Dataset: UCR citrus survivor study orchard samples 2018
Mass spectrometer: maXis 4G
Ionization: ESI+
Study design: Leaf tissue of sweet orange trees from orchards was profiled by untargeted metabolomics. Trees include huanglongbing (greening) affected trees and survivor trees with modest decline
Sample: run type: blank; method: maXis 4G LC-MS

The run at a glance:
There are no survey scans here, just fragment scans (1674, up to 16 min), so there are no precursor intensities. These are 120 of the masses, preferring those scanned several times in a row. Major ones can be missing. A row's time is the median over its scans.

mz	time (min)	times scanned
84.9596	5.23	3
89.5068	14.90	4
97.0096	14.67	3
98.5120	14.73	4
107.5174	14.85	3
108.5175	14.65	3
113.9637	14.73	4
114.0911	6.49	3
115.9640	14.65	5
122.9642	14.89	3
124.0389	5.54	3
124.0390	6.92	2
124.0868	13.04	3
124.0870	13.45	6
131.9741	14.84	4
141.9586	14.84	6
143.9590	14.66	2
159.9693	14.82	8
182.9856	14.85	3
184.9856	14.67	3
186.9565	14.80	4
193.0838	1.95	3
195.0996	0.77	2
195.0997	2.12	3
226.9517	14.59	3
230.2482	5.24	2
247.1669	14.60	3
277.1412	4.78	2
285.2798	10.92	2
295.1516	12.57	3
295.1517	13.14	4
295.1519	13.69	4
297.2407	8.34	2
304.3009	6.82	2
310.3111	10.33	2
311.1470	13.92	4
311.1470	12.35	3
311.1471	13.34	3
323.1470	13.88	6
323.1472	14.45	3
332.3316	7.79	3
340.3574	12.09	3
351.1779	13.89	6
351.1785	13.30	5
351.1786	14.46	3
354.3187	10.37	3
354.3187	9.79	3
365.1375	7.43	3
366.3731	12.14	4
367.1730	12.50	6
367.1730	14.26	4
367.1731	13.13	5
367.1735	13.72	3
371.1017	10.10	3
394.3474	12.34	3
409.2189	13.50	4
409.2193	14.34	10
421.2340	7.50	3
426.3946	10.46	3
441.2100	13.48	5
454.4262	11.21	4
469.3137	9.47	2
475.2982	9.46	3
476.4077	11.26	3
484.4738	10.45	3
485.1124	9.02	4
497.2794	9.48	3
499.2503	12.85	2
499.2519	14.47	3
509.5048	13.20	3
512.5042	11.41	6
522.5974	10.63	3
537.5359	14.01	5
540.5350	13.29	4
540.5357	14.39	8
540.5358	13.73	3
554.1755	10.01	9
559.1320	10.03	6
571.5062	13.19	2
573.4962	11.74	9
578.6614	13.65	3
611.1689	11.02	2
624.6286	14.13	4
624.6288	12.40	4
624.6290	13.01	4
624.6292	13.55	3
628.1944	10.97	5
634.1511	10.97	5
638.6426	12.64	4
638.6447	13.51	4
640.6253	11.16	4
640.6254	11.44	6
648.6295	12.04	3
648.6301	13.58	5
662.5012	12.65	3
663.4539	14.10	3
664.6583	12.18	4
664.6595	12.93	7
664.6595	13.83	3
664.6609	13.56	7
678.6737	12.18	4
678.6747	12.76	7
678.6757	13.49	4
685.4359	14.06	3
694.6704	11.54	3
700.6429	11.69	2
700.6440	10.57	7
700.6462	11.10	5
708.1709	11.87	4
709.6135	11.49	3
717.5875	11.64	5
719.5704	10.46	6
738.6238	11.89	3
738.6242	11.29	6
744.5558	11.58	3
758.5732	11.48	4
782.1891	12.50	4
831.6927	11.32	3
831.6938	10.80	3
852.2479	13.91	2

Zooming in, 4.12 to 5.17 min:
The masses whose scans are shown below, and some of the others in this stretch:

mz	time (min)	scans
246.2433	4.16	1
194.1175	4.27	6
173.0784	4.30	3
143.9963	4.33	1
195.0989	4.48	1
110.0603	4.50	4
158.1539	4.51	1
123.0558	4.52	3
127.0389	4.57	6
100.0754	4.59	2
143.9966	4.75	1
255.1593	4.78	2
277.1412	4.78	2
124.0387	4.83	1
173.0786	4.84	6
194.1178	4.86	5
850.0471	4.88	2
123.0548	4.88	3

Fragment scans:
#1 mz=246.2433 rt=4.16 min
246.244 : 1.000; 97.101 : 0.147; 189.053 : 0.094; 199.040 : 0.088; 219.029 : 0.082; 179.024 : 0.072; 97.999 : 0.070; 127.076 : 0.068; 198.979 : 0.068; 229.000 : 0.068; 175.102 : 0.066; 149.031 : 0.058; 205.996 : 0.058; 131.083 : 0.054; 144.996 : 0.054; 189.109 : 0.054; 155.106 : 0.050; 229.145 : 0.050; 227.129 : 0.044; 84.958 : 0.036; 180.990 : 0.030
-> Best ion formula, uncertain: C14H32NO2+.

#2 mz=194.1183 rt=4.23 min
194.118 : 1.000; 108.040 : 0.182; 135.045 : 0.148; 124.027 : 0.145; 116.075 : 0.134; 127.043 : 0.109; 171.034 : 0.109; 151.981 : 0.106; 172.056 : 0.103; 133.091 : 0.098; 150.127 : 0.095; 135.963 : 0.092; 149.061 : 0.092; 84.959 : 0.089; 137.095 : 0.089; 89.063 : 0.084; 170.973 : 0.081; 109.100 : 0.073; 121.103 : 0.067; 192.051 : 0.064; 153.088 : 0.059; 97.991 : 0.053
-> Best ion formula, uncertain: C11H16NO2+. A better scan would help confirm this.

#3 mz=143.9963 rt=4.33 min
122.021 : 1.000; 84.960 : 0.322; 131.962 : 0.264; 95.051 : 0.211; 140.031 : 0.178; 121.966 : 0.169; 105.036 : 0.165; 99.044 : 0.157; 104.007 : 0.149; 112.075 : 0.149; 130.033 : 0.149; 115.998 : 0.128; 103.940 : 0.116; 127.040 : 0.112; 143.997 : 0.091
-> Unknown.

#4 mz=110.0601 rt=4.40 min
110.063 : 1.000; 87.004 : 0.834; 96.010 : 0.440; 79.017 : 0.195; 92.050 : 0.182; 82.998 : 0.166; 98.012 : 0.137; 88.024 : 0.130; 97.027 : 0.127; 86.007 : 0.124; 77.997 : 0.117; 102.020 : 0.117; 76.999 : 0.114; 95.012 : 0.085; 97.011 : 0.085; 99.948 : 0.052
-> Neutral losses: H2O to 92.050, CH5N to 79.017. Small ions: 92.050 C6H6N+, 79.017 C5H3O+.

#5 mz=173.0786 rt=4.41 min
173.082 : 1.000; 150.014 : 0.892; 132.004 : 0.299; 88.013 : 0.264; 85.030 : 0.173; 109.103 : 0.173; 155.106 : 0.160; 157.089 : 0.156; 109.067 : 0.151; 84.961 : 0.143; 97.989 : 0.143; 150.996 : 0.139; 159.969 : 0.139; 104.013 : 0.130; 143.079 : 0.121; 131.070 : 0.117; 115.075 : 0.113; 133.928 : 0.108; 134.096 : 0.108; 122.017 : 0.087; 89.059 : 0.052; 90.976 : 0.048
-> Small ions: 89.059 C4H9O2+.

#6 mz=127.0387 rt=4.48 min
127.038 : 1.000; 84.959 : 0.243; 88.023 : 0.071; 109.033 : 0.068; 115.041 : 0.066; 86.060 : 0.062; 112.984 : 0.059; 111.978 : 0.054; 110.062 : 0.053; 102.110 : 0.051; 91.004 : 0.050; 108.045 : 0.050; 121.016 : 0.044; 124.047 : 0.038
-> Best ion formula, uncertain: C6H7O3+. A better scan would help confirm this.

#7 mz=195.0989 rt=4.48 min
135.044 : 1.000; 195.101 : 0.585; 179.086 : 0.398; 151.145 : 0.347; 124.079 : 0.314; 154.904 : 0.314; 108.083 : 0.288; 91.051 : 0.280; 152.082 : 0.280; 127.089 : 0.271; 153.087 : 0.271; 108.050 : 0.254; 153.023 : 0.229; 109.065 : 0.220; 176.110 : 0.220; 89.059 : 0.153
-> Neutral losses: C2H2O to 153.087. Small ions: 89.059 C4H9O2+.

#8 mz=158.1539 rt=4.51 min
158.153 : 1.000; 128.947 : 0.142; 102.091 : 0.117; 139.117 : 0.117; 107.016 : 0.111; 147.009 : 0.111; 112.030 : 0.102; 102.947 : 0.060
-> Best ion formula, uncertain: C9H20NO+. A better scan would help confirm this.

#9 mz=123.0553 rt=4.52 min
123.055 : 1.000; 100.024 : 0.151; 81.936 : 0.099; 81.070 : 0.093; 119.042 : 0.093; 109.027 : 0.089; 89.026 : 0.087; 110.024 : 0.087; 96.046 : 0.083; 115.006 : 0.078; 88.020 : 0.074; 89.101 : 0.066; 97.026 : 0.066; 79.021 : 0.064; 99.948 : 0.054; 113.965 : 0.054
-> Best ion formula, uncertain: C6H7N2O+.

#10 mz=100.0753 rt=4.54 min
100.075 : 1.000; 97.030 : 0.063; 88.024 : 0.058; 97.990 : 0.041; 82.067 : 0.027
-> Best ion formula, uncertain: C5H10NO+. May be an in-source fragment.

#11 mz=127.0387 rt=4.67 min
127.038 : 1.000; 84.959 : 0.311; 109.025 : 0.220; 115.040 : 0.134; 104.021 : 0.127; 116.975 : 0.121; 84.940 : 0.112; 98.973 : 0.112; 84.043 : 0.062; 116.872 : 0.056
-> Best ion formula, uncertain: C6H7O3+.

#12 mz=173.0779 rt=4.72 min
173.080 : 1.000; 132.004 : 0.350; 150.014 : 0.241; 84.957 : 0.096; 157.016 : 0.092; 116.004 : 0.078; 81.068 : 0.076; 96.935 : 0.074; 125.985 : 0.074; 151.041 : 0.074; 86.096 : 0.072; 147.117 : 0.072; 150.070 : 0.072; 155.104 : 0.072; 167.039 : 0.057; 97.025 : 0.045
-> Unassigned.

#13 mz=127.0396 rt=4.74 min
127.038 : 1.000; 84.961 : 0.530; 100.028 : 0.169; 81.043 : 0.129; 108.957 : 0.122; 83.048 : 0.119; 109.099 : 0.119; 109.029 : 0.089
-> Best ion formula, uncertain: C6H7O3+. A better scan would help confirm this.

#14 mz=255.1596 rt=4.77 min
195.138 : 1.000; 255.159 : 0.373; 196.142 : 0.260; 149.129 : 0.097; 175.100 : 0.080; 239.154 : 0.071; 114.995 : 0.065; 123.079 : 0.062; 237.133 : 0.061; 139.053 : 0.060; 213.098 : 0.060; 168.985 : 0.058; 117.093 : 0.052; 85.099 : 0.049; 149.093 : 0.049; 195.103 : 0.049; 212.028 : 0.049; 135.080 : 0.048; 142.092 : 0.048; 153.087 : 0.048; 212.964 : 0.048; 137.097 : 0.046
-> Best ion formula, uncertain: C14H23O4+.
Ranked candidates for C14H22O4 [M+H]+:
methyl 2,3,5-triethyl-4,6-dioxocyclohexane-1-carboxylate, CCC1C(=O)C(CC)C(CC)C(C(=O)OC)C1=O, p=0.07
(6-heptyl-5-oxo-2H-pyran-2-yl) acetate, CCCCCCCC1OC(OC(C)=O)C=CC1=O, p=0.06
CCC1(C(C)C)OC(=O)C(=C(C)OC(C)=O)C1C, p=0.03
other, p=0.84
Peaks:
255.159 precursor
195.138 C12H19O2+ (loss of C2H4O2)
137.097 C9H13O+
135.080 C9H11O+

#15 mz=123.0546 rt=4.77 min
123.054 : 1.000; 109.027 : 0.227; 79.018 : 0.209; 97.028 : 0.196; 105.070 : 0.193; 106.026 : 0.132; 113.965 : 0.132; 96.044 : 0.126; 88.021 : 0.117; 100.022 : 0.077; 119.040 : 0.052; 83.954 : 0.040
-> Best ion formula, uncertain: C6H7N2O+. A better scan would help confirm this.

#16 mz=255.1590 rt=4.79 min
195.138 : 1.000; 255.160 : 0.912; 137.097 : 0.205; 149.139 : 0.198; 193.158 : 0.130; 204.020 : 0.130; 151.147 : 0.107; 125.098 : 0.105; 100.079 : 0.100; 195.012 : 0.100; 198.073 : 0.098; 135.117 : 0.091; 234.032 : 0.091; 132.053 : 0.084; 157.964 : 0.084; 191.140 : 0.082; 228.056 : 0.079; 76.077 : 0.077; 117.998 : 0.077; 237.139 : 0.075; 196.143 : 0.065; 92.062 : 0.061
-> Best ion formula, uncertain: C14H23O4+.
Peaks:
255.160 precursor
195.138 C12H19O2+ (loss of C2H4O2)
193.158 C13H21O+ (loss of CH2O3)
151.147 C11H19+
137.097 C9H13O+
135.117 C10H15+

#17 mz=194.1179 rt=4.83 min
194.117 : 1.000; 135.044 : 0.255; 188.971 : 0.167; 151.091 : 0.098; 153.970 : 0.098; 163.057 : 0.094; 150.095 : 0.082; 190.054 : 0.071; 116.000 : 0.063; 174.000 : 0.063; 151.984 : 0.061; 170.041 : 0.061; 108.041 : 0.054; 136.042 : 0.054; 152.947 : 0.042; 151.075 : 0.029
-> Best ion formula, uncertain: C11H16NO2+.

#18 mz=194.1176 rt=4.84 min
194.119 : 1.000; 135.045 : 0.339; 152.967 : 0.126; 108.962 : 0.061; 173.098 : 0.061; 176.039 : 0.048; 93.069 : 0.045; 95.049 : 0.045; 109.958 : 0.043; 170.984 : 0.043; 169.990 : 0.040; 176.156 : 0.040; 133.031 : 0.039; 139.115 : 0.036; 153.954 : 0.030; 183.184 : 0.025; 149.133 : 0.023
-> Composition C11H16NO2+; not identified further. A better scan would help confirm this.

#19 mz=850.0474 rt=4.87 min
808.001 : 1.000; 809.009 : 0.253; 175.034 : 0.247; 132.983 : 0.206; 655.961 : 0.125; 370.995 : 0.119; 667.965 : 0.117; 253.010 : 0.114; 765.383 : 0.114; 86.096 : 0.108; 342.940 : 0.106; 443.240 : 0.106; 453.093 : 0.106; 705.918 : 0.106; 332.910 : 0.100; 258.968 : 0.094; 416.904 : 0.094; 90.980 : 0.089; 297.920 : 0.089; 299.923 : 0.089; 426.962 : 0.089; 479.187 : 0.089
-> Neutral losses: C3H6 to 808.001. Small ions: 86.096 C5H12N+.

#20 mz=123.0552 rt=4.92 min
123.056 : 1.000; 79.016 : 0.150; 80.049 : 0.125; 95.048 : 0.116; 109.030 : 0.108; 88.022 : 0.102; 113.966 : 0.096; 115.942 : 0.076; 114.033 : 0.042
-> Likely formula C6H6N2O ([M+H]+, ion C6H7N2O+).

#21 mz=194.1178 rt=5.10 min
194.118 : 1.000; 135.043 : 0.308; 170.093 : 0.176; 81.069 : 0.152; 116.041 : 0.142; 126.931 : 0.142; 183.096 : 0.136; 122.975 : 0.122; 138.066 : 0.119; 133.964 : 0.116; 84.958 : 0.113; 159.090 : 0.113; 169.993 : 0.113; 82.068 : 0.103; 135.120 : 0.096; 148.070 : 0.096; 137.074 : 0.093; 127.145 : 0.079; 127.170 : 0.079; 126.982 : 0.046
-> Best ion formula, uncertain: C11H16NO2+.

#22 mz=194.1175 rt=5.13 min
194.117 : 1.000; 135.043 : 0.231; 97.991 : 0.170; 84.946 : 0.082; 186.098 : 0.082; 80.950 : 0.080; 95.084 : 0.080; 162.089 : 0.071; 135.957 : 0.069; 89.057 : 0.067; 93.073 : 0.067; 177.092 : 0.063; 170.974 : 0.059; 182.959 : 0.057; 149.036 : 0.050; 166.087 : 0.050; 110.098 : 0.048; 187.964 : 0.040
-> Best ion formula, uncertain: C11H16NO2+. A better scan would help confirm this.

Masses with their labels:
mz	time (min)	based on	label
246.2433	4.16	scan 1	tentatively C14H32NO2+
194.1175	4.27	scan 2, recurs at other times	tentatively C11H16NO2+ (perhaps background, or a peak's tail)
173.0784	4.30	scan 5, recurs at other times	unknown (perhaps background, or a peak's tail)
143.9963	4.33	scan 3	unknown
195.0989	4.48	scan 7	unknown
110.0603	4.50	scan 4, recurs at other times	unknown (perhaps background, or a peak's tail)
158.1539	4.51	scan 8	tentatively C9H20NO+
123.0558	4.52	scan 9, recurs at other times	tentatively C6H7N2O+ (perhaps background, or a peak's tail)
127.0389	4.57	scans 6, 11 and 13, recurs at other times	tentatively C6H7O3+ (perhaps background, or a peak's tail)
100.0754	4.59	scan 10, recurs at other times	tentatively C5H10NO+ (perhaps background, or a peak's tail)
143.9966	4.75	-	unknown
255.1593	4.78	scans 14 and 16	tentatively C14H23O4+
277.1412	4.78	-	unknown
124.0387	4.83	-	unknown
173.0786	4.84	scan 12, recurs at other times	unknown (perhaps background, or a peak's tail)
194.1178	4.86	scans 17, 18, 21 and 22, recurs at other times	tentatively C11H16NO2+ (perhaps background, or a peak's tail)
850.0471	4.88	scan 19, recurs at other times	unknown (perhaps background, or a peak's tail)
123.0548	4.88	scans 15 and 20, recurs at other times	probably C6H6N2O [M+H]+ (perhaps background, or a peak's tail)